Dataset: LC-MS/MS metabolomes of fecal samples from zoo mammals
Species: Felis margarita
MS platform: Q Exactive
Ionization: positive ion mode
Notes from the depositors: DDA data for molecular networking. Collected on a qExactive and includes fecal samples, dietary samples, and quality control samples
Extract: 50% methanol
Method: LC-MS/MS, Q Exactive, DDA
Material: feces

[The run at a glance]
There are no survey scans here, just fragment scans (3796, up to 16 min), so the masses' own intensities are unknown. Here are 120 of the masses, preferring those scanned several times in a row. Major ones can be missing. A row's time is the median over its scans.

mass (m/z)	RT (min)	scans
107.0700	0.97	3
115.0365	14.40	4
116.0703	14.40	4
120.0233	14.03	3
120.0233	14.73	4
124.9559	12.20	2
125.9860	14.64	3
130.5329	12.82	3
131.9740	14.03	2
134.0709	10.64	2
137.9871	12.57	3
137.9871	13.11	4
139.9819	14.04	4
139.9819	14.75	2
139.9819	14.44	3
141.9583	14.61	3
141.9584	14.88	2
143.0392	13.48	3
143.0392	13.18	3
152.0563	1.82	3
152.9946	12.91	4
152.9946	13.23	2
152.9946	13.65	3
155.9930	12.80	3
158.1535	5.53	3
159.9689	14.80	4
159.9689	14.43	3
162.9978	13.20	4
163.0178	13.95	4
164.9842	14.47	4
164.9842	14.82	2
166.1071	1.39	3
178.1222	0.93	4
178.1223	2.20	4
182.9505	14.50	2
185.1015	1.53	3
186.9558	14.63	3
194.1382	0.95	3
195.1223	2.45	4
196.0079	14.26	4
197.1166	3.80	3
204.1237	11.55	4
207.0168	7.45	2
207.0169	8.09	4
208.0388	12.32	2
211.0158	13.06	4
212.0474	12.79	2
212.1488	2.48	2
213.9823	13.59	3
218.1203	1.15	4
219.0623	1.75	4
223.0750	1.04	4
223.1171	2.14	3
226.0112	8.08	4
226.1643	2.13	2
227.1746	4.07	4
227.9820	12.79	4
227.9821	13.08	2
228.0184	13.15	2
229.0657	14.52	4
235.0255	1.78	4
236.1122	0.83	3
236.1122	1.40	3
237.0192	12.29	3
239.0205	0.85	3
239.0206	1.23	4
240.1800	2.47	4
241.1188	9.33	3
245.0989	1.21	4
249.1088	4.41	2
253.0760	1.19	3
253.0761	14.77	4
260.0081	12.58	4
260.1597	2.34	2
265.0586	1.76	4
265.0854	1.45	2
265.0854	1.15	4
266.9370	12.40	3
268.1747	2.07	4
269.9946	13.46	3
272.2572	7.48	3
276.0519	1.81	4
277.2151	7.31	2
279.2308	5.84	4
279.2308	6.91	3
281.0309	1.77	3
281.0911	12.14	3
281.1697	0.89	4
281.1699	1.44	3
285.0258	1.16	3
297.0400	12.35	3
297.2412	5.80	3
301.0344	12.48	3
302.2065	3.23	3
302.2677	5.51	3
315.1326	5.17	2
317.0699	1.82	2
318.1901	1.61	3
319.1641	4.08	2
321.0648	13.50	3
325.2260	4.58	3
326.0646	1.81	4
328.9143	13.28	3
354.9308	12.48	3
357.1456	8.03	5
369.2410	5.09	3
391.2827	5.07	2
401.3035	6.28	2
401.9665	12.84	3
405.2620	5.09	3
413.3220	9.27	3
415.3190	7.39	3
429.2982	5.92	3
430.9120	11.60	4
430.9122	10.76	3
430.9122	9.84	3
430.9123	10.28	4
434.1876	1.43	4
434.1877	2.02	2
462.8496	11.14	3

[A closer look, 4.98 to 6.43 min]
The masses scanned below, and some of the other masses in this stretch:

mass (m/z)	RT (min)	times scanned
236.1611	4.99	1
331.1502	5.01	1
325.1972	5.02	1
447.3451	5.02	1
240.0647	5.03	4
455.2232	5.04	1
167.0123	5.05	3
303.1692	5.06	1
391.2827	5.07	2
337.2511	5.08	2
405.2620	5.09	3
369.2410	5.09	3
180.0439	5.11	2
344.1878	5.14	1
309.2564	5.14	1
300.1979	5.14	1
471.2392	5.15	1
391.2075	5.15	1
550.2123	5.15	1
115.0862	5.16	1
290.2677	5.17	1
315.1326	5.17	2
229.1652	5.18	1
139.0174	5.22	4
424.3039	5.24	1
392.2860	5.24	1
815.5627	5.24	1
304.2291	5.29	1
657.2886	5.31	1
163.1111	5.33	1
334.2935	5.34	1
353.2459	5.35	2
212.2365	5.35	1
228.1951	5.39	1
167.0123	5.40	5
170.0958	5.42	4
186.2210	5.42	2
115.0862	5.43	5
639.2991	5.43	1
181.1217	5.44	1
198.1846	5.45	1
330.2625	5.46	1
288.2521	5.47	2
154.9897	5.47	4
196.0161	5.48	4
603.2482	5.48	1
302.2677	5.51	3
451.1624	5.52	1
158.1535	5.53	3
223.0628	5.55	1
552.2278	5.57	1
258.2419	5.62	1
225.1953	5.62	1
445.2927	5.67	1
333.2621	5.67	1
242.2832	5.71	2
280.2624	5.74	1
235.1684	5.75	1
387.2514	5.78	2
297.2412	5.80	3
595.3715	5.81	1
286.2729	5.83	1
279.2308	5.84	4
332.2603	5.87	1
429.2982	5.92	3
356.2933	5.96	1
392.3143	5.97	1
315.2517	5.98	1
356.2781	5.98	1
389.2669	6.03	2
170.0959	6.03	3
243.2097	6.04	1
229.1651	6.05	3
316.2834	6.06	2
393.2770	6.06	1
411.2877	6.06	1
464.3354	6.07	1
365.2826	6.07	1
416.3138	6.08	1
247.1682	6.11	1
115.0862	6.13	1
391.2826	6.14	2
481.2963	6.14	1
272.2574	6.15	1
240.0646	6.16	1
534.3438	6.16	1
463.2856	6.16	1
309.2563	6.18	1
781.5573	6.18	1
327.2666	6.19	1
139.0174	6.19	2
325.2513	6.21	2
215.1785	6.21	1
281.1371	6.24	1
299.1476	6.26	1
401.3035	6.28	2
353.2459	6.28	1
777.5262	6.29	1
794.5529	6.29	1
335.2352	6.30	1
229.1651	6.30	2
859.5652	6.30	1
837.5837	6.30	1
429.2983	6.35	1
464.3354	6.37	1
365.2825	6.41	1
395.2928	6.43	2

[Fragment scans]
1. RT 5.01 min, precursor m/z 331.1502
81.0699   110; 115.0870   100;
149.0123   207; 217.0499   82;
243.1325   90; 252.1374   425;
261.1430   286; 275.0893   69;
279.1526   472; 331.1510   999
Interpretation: Neutral losses: C4H8 to 275.0893. Low-mass fragments fit 115.0870 C5H11N2O+, 81.0699 C6H9+. No confident formula. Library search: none.

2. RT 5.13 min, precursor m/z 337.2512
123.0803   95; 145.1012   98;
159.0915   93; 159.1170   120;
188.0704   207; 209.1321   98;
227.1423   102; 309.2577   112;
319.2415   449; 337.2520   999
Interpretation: Best ion formula, uncertain: C24H33O+.
Peak assignments: 123.0803 C8H11O+; 145.1012 C11H13+; 159.1170 C12H15+; 209.1321 C16H17+; 227.1423 C16H19O+; 309.2577 C23H33+ (CO lost); 319.2415 C24H31+ (H2O lost); 337.2520 C24H33O+ precursor

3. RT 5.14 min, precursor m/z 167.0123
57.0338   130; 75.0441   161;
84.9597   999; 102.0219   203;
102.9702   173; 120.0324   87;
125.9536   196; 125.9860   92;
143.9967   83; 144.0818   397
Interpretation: Reads as calcium adduct ion (CaC5H7N2O2+).

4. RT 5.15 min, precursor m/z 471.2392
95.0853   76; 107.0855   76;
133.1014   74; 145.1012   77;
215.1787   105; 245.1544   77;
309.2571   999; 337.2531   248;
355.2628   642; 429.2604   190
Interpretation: Ion C24H39O7S+, likely [M+H]+ of C24H38O7S; structure open. Class: Steroids and steroid derivatives.
Peak assignments: 95.0853 C7H11+; 107.0855 C8H11+; 133.1014 C10H13+; 145.1012 C11H13+; 215.1787 C16H23+; 245.1544 C16H21O2+; 309.2571 C23H33+
Possible structures for C24H38O7S [M+H]+ (probability): CC(CCC(=O)O)C1CCC2C3CCC4CC(OS(=O)(=O)O)CCC4(C)C3CC(=O)C12C (in silico) 0.13; other 0.87

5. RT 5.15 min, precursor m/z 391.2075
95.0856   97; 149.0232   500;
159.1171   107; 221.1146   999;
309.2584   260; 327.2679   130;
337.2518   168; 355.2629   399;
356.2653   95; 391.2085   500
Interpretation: Best ion formula, uncertain: C20H32NaO6+.
Peak assignments: 95.0856 C7H11+; 149.0232 C8H5O3+; 159.1171 C12H15+; 221.1146 C11H18NaO3+; 391.2085 C20H32NaO6+ precursor

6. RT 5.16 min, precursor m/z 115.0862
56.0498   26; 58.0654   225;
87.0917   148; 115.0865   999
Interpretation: Tentatively 1,3-Dimethyl-2-imidazolidinone, CN1CCN(C)C1=O (C5H10N2O, [M+H]+).
Peak assignments: 56.0498 C3H6N+ (C2H5NO lost); 58.0654 C3H8N+ (C2H3NO lost); 87.0917 C4H11N2+ (CO lost); 115.0865 C5H11N2O+ precursor
Possible structures for C5H10N2O [M+H]+ (probability): 1,3-Dimethyl-2-imidazolidinone, CN1CCN(C)C1=O 0.68; 1-methylpiperazin-2-one, CN1CCNCC1=O 0.07; other 0.25

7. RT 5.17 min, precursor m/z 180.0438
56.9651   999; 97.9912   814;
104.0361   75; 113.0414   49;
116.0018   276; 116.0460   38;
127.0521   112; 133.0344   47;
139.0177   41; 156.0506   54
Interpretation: Reads as calcium adduct ion (CaC6H10N3O+).

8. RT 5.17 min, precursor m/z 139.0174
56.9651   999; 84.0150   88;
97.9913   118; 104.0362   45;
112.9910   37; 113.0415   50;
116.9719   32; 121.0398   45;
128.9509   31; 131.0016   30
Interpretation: Reads as calcium adduct ion (CaC4H7N2O+).

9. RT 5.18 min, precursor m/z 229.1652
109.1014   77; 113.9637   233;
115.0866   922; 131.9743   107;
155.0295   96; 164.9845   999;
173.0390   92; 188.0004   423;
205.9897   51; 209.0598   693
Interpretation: Ion formula C10H21N4O2+; adduct and structure open. A better scan would help confirm this. Some main peaks are unassigned, so the spectrum may be mixed.

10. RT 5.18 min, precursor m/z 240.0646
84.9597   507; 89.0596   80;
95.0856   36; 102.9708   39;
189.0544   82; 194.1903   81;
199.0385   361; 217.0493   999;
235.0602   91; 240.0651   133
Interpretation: Reads as calcium adduct ion (CaC8H14N3O3+).

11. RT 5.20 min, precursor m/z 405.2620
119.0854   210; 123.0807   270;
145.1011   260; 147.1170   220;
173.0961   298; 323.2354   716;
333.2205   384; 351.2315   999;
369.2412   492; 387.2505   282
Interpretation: Ion C24H37O5+, likely [M+H]+ of C24H36O5; structure open. Class: Steroids and steroid derivatives.
Peak assignments: 119.0854 C9H11+; 123.0807 C8H11O+; 145.1011 C11H13+; 147.1170 C11H15+; 173.0961 C12H13O+; 333.2205 C24H29O+; 351.2315 C24H31O2+ (3 H2O lost); 369.2412 C24H33O3+ (2 H2O lost)
Possible structures for C24H36O5 [M+H]+ (probability): 12alpha-hydroxy-3,7-diketocholanic acid, CC(CCC(=O)O)C1CCC2C3C(=O)CC4CC(=O)CCC4(C)C3CC(O)C12C 0.15; 3alpha,12alpha-Dihydroxy-6-oxo-5beta-chol-7-en-24-oic Acid, CC(CCC(=O)O)C1CCC2C3=CC(=O)C4CC(O)CCC4(C)C3CC(O)C21C 0.09; 6,7-diketolithocholic acid, CC(CCC(=O)O)C1CCC2C3C(=O)C(=O)C4CC(O)CCC4(C)C3CCC12C 0.04; 3alpha-Hydroxy-1,7-dioxo-5beta-cholan-24-oic Acid, CC(CCC(=O)O)C1CCC2C3C(=O)CC4CC(O)CC(=O)C4(C)C3CCC12C 0.04; 2beta,3beta-Dihydroxy-6-oxo-5alpha-chol-7-en-24-oic acid, CC(CCC(=O)O)C1CCC2C3=CC(=O)C4CC(O)C(O)CC4(C)C3CCC21C 0.03; other 0.65

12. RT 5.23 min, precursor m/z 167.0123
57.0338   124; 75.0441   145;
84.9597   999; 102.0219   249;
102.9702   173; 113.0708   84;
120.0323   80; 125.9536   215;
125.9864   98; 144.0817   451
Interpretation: Reads as calcium adduct ion (CaC5H7N2O2+).

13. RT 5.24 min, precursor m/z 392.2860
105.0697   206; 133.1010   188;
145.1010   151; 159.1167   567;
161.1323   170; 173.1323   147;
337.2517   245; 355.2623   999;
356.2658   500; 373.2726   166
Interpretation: Likely 12-Ketolithocholic acid, CC(CCC(=O)O)C1CCC2C3CCC4CC(O)CCC4(C)C3CC(=O)C12C or a close isomer (C24H38O4, [M+H]+). Class: Steroids and steroid derivatives. What was isolated is the M+1 isotope of that ion.

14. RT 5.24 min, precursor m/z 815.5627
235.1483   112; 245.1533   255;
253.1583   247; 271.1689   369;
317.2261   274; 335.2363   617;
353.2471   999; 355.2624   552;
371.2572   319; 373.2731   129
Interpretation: No confident formula. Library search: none.

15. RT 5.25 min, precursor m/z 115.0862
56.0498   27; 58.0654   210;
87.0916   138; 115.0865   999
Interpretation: Tentatively 1,3-Dimethyl-2-imidazolidinone, CN1CCN(C)C1=O (C5H10N2O, [M+H]+).
Peak assignments: 56.0498 C3H6N+ (C2H5NO lost); 58.0654 C3H8N+ (C2H3NO lost); 87.0916 C4H11N2+ (CO lost); 115.0865 C5H11N2O+ precursor
Possible structures for C5H10N2O [M+H]+ (probability): 1,3-Dimethyl-2-imidazolidinone, CN1CCN(C)C1=O 0.68; 1-methylpiperazin-2-one, CN1CCNCC1=O 0.07; other 0.25

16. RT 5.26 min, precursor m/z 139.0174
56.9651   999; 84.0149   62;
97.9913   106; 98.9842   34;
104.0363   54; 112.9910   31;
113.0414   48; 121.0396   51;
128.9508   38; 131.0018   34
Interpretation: Reads as calcium adduct ion (CaC4H7N2O+).

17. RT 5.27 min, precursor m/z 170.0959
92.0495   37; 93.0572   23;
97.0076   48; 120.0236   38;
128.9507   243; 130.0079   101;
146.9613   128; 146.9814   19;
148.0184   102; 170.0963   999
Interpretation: Best ion formula, uncertain: C12H12N+.

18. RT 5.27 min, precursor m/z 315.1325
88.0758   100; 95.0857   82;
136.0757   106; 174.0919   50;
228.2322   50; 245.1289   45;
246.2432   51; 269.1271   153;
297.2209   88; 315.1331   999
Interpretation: Ion C17H19N2O4+, likely [M+H]+ of C17H18N2O4; structure open.
Peak assignments: 88.0758 C4H10NO+; 95.0857 C7H11+; 136.0757 C8H10NO+; 174.0919 C11H12NO+; 245.1289 C14H17N2O2+ (C3H2O2 lost); 315.1331 C17H19N2O4+ precursor

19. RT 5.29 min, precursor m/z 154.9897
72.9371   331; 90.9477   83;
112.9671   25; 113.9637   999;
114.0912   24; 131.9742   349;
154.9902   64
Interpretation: Reads as inorganic or metal-containing ion.

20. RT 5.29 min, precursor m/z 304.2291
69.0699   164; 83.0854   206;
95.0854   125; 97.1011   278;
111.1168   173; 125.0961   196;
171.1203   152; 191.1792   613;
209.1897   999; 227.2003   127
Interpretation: Ranked ion formulas (unconfirmed): C16H34NO2S+ 0.68. Top candidate: [M+H]+ of C16H33NO2S. Assuming C16H34NO2S+: peaks explained: 227.2003 C14H27O2+, 209.1897 C14H25O+, 191.1792 C14H23+, 171.1203 C10H19S+, 125.0961 C8H13O+, 111.1168 C8H15+, 97.1011 C7H13+, 95.0854 C7H11+, 83.0854 C6H11+, 69.0699 C5H9+. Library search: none.

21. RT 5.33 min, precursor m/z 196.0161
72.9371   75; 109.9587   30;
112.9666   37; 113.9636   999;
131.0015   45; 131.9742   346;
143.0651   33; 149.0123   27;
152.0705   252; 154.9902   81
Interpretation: Reads as iron adduct ion (FeC6H10N3O+).

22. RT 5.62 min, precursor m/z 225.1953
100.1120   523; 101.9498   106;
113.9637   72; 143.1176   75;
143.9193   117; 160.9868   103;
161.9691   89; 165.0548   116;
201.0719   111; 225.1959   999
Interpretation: Tentatively Dicyclohexylurea, O=C(NC1CCCCC1)NC1CCCCC1 (C13H24N2O, [M+H]+).

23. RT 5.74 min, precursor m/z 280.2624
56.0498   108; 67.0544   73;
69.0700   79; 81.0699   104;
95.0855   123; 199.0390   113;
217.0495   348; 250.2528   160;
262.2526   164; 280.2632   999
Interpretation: Ion formula C18H34NO+; adduct and structure open. A better scan would help confirm this.
Peak assignments: 56.0498 C3H6N+; 67.0544 C5H7+; 69.0700 C5H9+; 81.0699 C6H9+; 95.0855 C7H11+; 250.2528 C17H32N+ (CH2O lost); 262.2526 C18H32N+ (H2O lost); 280.2632 C18H34NO+ precursor

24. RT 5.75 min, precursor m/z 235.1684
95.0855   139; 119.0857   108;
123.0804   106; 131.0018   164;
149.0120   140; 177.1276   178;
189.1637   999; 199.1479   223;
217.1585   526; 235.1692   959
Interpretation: Likely Valerenic acid, CC(=CC1CCC(C)C2CCC(C)=C12)C(=O)O (C15H22O2, [M+H]+).
Peak assignments: 95.0855 C7H11+; 119.0857 C9H11+; 123.0804 C8H11O+; 177.1276 C12H17O+ (C3H6O lost); 189.1637 C14H21+ (CH2O2 lost); 199.1479 C15H19+ (2 H2O lost); 217.1585 C15H21O+ (H2O lost); 235.1692 C15H23O2+ precursor
Possible structures for C15H22O2 [M+H]+ (probability): Valerenic acid, CC(=CC1CCC(C)C2CCC(C)=C12)C(=O)O 0.82; Dihydroisoalantolactone, C=C1CCCC2(C)CC3OC(=O)C(C)C3CC12 0.06; other 0.12

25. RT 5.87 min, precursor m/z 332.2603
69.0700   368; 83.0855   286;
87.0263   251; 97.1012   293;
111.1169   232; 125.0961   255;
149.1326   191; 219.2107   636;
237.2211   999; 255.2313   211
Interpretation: Ranked ion formulas (unconfirmed): C18H38NO2S+ 0.51. Top candidate: [M+H]+ of C18H37NO2S. Assuming C18H38NO2S+: assigned ions: 255.2313 C16H31O2+, 237.2211 C16H29O+, 219.2107 C16H27+, 149.1326 C11H17+, 125.0961 C8H13O+, 111.1169 C8H15+, 97.1012 C7H13+, 87.0263 C4H7S+, 83.0855 C6H11+, 69.0700 C5H9+. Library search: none.

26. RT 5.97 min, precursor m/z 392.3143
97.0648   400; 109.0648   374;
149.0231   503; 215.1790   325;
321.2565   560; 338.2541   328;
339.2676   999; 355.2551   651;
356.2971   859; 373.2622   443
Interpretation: [M+H]+ of C24H41NO3; a weak lead is CC(CCC(N)=O)C1CCC2C3CCC4CC(O)CCC4(C)C3CC(O)C12C or something close to it. Class: Steroids and steroid derivatives. A better scan would help confirm this.
Peak assignments: 97.0648 C6H9O+; 109.0648 C7H9O+; 149.0231 C8H5O3+; 215.1790 C16H23+; 321.2565 C24H33+; 339.2676 C24H35O+ (2 H2O + NH3 lost)
Possible structures for C24H41NO3 [M+H]+ (probability): CC(CCC(N)=O)C1CCC2C3CCC4CC(O)CCC4(C)C3CC(O)C12C 0.31; CC(CCC(N)=O)C1CCC2C3C(O)CC4CC(O)CCC4(C)C3CCC12C 0.09; other 0.60

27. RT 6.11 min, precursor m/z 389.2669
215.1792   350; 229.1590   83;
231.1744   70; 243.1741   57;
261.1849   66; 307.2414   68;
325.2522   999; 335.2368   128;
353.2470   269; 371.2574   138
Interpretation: [M+H]+ of C24H36O4; a weak lead is 3,12-Diketocholanic acid, CC(CCC(=O)O)C1CCC2C3CCC4CC(=O)CCC4(C)C3CC(=O)C12C or something close to it. Class: Steroids and steroid derivatives.
Peak assignments: 215.1792 C16H23+; 229.1590 C16H21O+; 231.1744 C16H23O+; 243.1741 C17H23O+; 261.1849 C17H25O2+; 307.2414 C23H31+; 325.2522 C23H33O+ (CH2O2 + H2O lost); 335.2368 C24H31O+ (3 H2O lost); 353.2470 C24H33O2+ (2 H2O lost); 371.2574 C24H35O3+ (H2O lost)
Possible structures for C24H36O4 [M+H]+ (probability): 3,12-Diketocholanic acid, CC(CCC(=O)O)C1CCC2C3CCC4CC(=O)CCC4(C)C3CC(=O)C12C 0.40; 7,12-Dioxo-5beta-cholan-24-oic acid, CC(CCC(=O)O)C1CCC2C3C(=O)CC4CCCCC4(C)C3CC(=O)C12C 0.04; other 0.56

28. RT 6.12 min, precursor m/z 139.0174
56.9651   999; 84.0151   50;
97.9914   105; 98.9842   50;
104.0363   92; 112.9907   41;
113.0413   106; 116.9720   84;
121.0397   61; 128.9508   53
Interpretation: Reads as calcium adduct ion (CaC4H7N2O+).

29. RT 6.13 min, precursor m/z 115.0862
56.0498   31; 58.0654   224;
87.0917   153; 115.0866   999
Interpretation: Ion C5H11N2O+, likely [M+H]+ of C5H10N2O; structure open.
Peak assignments: 56.0498 C3H6N+ (C2H5NO lost); 58.0654 C3H8N+ (C2H3NO lost); 87.0917 C4H11N2+ (CO lost); 115.0866 C5H11N2O+ precursor
Possible structures for C5H10N2O [M+H]+ (probability): 1,3-Dimethyl-2-imidazolidinone, CN1CCN(C)C1=O 0.34; 1-methylpiperazin-2-one, CN1CCNCC1=O 0.07; other 0.59

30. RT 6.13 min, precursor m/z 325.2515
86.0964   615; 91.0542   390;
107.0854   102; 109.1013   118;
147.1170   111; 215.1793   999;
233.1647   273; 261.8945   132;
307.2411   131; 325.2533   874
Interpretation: Neutral losses: H2O to 307.2411. Low-mass fragments fit 147.1170 C11H15+, 109.1013 C8H13+, 107.0854 C8H11+, 91.0542 C7H7+, 86.0964 C5H12N+. Often a marker: 91.0542 (benzyl or tropylium), 86.0964 (leucine or isoleucine immonium); isomers are possible. No confident formula. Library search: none.

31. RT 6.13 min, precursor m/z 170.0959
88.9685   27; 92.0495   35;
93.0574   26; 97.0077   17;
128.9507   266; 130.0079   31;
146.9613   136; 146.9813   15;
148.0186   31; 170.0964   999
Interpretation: Best ion formula, uncertain: C12H12N+.

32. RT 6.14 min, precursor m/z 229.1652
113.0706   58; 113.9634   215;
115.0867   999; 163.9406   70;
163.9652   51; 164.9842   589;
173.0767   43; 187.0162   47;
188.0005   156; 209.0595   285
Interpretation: Ion formula C10H21N4O2+; adduct and structure open.

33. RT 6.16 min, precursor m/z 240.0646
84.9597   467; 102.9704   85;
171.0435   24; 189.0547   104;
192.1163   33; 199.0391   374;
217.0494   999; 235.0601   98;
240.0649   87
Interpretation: Reads as calcium adduct ion (CaC8H14N3O3+).

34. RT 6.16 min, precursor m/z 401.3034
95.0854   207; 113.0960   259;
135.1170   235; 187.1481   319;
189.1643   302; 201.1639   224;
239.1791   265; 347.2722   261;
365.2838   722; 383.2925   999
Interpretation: Ion formula C26H41O3+; adduct and structure open. Class: Steroids and steroid derivatives.
Peak assignments: 95.0854 C7H11+; 113.0960 C7H13O+; 135.1170 C10H15+; 187.1481 C14H19+; 189.1643 C14H21+; 201.1639 C15H21+; 239.1791 C18H23+; 347.2722 C26H35+ (3 H2O lost); 365.2838 C26H37O+ (2 H2O lost)

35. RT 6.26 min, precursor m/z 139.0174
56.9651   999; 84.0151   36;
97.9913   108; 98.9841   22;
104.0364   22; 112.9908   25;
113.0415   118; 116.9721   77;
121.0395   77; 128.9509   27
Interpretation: Reads as calcium adduct ion (CaC4H7N2O+).

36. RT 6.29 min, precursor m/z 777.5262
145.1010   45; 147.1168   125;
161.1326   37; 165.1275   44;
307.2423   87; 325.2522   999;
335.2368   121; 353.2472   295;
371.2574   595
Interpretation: Best ion formula, uncertain: C48H73O8+.
Peak assignments: 145.1010 C11H13+; 147.1168 C11H15+; 165.1275 C11H17O+; 307.2423 C23H31+; 325.2522 C23H33O+; 335.2368 C24H31O+; 353.2472 C24H33O2+; 371.2574 C24H35O3+

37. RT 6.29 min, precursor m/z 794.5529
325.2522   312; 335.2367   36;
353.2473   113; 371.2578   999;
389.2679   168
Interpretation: Tentatively 3,12-Diketocholanic acid, CC(CCC(=O)O)C1CCC2C3CCC4CC(=O)CCC4(C)C3CC(=O)C12C (C24H36O4, [2M+NH4]+). Class: Steroids and steroid derivatives. Another ion of the same compound would help confirm this.
Peak assignments: 325.2522 C23H33O+; 353.2473 C24H33O2+; 371.2578 C24H35O3+; 389.2679 C24H37O4+

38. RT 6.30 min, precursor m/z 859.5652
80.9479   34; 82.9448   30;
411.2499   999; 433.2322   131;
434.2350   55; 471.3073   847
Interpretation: Best ion formula, uncertain: C51H80NaO9+. Another ion of the same compound would help confirm this.
Peak assignments: 411.2499 C24H36NaO4+; 471.3073 C27H44NaO5+

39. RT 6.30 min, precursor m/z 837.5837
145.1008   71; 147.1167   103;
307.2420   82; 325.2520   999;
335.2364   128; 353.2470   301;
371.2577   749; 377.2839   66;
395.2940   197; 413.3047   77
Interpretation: Best ion formula, uncertain: C51H81O9+.
Peak assignments: 145.1008 C11H13+; 147.1167 C11H15+; 307.2420 C23H31+; 325.2520 C23H33O+; 335.2364 C24H31O+; 353.2470 C24H33O2+; 371.2577 C24H35O3+; 377.2839 C27H37O+; 395.2940 C27H39O2+; 413.3047 C27H41O3+

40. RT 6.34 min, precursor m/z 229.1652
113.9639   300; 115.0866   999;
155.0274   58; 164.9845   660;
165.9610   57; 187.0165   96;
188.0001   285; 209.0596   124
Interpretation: Ion formula C10H21N4O2+; adduct and structure open.

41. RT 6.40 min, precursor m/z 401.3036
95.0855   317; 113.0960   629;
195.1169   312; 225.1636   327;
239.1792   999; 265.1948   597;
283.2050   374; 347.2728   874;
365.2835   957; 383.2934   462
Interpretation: Ion formula C26H41O3+; adduct and structure open. Class: Steroids and steroid derivatives.
Peak assignments: 95.0855 C7H11+; 113.0960 C7H13O+; 195.1169 C15H15+; 225.1636 C17H21+; 239.1792 C18H23+; 283.2050 C20H27O+; 347.2728 C26H35+ (3 H2O lost); 365.2835 C26H37O+ (2 H2O lost); 383.2934 C26H39O2+ (H2O lost)
Possible structures (probability): Inecalcitol, CC(CC#CC(C)(C)O)C1CCC2C(=CC=C3CC(O)CC(O)C3)CCCC21C as [M+H]+ 0.16; CCC(=O)CCC(C)C1CCC2C3C(=O)CC4CC(O)CCC4(C)C3CC(O)C12C as [M+H-H2O]+ (in silico) 0.09; other 0.75

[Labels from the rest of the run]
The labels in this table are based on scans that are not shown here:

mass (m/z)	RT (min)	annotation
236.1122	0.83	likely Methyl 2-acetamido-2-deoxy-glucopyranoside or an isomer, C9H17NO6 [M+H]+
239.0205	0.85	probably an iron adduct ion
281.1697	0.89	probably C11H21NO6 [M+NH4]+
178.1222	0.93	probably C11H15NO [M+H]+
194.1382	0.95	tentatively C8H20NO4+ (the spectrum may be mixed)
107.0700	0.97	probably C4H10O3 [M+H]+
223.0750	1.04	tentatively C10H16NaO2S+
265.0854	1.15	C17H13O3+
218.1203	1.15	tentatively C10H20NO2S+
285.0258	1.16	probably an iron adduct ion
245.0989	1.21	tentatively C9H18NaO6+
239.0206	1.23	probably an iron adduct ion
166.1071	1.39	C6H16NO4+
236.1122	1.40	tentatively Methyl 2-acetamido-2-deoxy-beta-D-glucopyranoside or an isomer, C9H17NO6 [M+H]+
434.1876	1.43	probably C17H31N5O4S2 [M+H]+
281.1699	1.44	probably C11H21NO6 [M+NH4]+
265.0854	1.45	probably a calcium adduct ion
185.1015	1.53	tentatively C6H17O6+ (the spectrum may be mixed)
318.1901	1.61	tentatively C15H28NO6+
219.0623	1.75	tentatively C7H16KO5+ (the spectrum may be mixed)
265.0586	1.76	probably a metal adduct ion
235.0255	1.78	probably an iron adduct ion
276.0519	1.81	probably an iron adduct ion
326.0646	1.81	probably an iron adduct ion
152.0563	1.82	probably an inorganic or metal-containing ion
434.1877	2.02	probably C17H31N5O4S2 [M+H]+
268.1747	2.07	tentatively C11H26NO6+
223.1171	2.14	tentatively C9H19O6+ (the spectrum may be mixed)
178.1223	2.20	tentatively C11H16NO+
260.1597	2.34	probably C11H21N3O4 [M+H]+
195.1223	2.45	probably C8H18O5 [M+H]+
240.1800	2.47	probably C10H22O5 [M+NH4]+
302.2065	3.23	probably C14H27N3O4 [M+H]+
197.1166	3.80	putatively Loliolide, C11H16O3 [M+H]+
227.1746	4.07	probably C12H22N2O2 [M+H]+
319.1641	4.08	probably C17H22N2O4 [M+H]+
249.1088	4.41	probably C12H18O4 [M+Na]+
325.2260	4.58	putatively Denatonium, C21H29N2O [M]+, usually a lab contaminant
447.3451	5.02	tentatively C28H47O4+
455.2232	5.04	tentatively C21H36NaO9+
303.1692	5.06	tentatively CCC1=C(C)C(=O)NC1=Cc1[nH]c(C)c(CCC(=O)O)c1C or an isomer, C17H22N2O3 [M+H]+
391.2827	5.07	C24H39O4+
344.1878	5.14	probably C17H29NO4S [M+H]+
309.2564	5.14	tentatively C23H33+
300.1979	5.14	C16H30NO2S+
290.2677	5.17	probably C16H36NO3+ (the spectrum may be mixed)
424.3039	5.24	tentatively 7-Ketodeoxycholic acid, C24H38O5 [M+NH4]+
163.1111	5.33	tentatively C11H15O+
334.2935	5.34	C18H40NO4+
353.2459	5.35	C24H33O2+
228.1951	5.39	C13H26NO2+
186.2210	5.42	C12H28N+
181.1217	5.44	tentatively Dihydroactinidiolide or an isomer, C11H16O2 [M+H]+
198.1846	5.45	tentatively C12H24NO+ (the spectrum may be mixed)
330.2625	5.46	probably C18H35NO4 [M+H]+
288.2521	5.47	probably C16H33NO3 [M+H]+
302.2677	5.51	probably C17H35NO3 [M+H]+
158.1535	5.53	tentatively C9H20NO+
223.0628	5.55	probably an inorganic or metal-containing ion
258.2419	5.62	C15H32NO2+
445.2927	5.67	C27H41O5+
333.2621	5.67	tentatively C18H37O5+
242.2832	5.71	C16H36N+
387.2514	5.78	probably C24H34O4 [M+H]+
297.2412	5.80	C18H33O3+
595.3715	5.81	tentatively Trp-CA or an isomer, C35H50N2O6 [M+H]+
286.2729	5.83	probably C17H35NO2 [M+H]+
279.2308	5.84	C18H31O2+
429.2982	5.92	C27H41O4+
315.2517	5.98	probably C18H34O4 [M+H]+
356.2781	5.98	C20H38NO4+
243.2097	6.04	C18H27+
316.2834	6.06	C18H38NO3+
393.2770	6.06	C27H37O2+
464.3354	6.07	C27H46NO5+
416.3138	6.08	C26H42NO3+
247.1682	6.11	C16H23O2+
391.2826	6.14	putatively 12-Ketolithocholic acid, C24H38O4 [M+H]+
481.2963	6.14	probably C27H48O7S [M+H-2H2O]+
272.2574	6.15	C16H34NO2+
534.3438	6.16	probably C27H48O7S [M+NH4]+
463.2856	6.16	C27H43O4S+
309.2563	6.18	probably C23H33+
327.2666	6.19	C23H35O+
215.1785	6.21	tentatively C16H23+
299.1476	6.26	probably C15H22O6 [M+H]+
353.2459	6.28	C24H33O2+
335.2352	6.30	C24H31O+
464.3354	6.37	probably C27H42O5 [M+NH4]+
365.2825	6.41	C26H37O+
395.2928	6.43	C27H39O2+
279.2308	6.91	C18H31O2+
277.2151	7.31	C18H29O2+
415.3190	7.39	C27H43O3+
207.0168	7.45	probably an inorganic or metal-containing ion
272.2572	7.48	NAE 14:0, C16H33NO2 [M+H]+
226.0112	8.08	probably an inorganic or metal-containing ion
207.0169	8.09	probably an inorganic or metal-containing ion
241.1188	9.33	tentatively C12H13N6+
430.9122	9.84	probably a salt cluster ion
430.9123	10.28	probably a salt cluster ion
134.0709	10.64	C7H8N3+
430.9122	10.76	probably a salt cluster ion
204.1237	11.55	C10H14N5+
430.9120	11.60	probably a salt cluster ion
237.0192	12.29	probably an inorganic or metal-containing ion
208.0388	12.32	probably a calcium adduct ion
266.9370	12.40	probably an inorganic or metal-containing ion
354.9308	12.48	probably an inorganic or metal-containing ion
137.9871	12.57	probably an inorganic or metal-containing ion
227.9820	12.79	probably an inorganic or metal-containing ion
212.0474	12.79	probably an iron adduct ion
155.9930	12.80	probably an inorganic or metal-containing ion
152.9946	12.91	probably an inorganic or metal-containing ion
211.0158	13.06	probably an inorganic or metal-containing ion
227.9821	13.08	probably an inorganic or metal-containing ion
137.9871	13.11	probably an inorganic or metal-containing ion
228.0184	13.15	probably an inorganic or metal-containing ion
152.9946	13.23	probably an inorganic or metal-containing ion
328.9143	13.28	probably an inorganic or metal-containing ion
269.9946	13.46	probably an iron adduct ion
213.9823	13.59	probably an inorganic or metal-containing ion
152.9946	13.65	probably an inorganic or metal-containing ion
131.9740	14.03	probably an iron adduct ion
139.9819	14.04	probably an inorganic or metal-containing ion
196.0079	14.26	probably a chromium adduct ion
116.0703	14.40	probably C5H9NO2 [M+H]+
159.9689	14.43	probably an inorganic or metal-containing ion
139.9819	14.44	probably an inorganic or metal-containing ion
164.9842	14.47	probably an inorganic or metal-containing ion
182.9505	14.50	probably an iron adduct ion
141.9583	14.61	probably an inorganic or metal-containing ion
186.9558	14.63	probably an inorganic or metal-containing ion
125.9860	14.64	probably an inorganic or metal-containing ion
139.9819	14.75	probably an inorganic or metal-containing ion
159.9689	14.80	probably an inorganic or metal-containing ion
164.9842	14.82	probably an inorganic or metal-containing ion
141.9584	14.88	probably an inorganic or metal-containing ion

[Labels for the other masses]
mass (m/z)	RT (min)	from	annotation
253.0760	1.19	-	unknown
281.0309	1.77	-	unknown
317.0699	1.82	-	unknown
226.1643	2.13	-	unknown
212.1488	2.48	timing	probably [M+NH4]+ of the molecule that gives 195.1223 (C8H18O5)
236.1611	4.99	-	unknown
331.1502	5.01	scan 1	unknown
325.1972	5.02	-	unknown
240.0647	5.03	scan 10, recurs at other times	probably a calcium adduct ion (perhaps background, or a peak's tail)
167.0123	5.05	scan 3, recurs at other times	probably a calcium adduct ion (perhaps background, or a peak's tail)
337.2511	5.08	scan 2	tentatively C24H33O+
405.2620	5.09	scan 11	probably C24H36O5 [M+H]+
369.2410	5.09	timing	probably [M+H-2H2O]+ of the molecule that gives 405.2620 (C24H36O5)
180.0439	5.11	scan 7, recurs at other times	probably a calcium adduct ion (perhaps background, or a peak's tail)
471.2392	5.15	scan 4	probably C24H38O7S [M+H]+
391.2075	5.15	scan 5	tentatively C20H32NaO6+
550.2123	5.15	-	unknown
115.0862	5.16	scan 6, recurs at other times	tentatively 1,3-Dimethyl-2-imidazolidinone, C5H10N2O [M+H]+ (perhaps background, or a peak's tail)
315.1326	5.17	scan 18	probably C17H18N2O4 [M+H]+
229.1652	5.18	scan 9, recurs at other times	probably C10H21N4O2+ (the spectrum may be mixed) (perhaps background, or a peak's tail)
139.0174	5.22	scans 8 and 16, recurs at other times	probably a calcium adduct ion (perhaps background, or a peak's tail)
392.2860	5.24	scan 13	perhaps an isotope peak of C24H39O4+
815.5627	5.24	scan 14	unknown
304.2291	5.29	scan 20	unknown
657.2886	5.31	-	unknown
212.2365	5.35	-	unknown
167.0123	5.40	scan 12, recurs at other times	probably a calcium adduct ion (perhaps background, or a peak's tail)
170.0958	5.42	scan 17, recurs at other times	tentatively C12H12N+ (perhaps background, or a peak's tail)
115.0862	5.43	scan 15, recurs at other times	tentatively 1,3-Dimethyl-2-imidazolidinone, C5H10N2O [M+H]+ (perhaps background, or a peak's tail)
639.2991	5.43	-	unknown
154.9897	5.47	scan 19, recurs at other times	probably an inorganic or metal-containing ion (perhaps background, or a peak's tail)
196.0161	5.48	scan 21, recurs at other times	probably an iron adduct ion (perhaps background, or a peak's tail)
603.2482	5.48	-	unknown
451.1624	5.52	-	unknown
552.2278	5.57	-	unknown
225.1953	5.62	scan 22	tentatively Dicyclohexylurea, C13H24N2O [M+H]+, usually a lab contaminant
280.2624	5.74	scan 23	probably C18H34NO+
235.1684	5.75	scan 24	likely Valerenic acid, C15H22O2 [M+H]+
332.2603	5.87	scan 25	unknown
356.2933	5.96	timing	probably [M+H-2H2O]+ of the molecule that gives 392.3143 (C24H41NO3)
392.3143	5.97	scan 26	tentatively CC(CCC(N)=O)C1CCC2C3CCC4CC(O)CCC4(C)C3CC(O)C12C or an isomer, C24H41NO3 [M+H]+
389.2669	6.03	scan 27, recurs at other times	tentatively 3,12-Diketocholanic acid or an isomer, C24H36O4 [M+H]+ (perhaps background, or a peak's tail)
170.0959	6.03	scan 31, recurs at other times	tentatively C12H12N+ (perhaps background, or a peak's tail)
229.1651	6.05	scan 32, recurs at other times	probably C10H21N4O2+ (perhaps background, or a peak's tail)
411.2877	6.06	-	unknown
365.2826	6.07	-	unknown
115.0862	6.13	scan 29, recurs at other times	probably C5H10N2O [M+H]+ (perhaps background, or a peak's tail)
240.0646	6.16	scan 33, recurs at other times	probably a calcium adduct ion (perhaps background, or a peak's tail)
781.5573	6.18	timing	probably [2M+H]+ of the molecule that gives 391.2826 (putatively 12-Ketolithocholic acid)
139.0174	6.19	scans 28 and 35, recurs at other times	probably a calcium adduct ion (perhaps background, or a peak's tail)
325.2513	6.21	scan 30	unknown
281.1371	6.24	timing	probably [M+H-H2O]+ of the molecule that gives 299.1476 (C15H22O6)
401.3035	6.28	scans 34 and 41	C26H41O3+
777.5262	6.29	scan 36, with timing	probably [2M+H]+ of the molecule that gives 794.5529 (tentatively 3,12-Diketocholanic acid)
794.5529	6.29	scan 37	tentatively 3,12-Diketocholanic acid, C24H36O4 [2M+NH4]+
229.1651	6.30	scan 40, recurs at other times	probably C10H21N4O2+ (perhaps background, or a peak's tail)
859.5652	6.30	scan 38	tentatively C51H80NaO9+
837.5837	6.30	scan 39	tentatively C51H81O9+
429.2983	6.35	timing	probably [M+H-H2O]+ of the molecule that gives 464.3354 (C27H42O5)
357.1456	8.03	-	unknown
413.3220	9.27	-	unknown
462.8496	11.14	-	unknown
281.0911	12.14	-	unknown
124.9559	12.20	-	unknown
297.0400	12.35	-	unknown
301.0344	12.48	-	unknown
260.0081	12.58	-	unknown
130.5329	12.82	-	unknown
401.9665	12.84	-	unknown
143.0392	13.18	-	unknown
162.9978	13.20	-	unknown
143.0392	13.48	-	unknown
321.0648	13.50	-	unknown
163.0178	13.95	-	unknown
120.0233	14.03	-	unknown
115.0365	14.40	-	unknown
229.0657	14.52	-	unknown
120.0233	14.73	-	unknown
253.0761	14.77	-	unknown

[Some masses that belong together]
- At 2.45 min, 2 masses probably come from one molecule, C8H18O5: 195.1223 [M+H]+ and 212.1488 [M+NH4]+.
- At 5.09 min, 2 masses probably come from one molecule, C24H36O5: 405.2620 [M+H]+ and 369.2410 [M+H-2H2O]+.
- At 5.97 min, 2 masses probably come from one molecule, tentatively CC(CCC(N)=O)C1CCC2C3CCC4CC(O)CCC4(C)C3CC(O)C12C or an isomer (C24H41NO3): 392.3143 [M+H]+ and 356.2933 [M+H-2H2O]+.
- At 6.14 min, 2 masses probably come from one molecule, putatively 12-Ketolithocholic acid (C24H38O4): 391.2826 [M+H]+ and 781.5573 [2M+H]+.
- At 6.26 min, 2 masses probably come from one molecule, C15H22O6: 299.1476 [M+H]+ and 281.1371 [M+H-H2O]+.
- At 6.29 min, 2 masses probably come from one molecule, tentatively 3,12-Diketocholanic acid (C24H36O4): 794.5529 [2M+NH4]+ and 777.5262 [2M+H]+.
- At 6.37 min, 2 masses probably come from one molecule, C27H42O5: 464.3354 [M+NH4]+ and 429.2983 [M+H-H2O]+.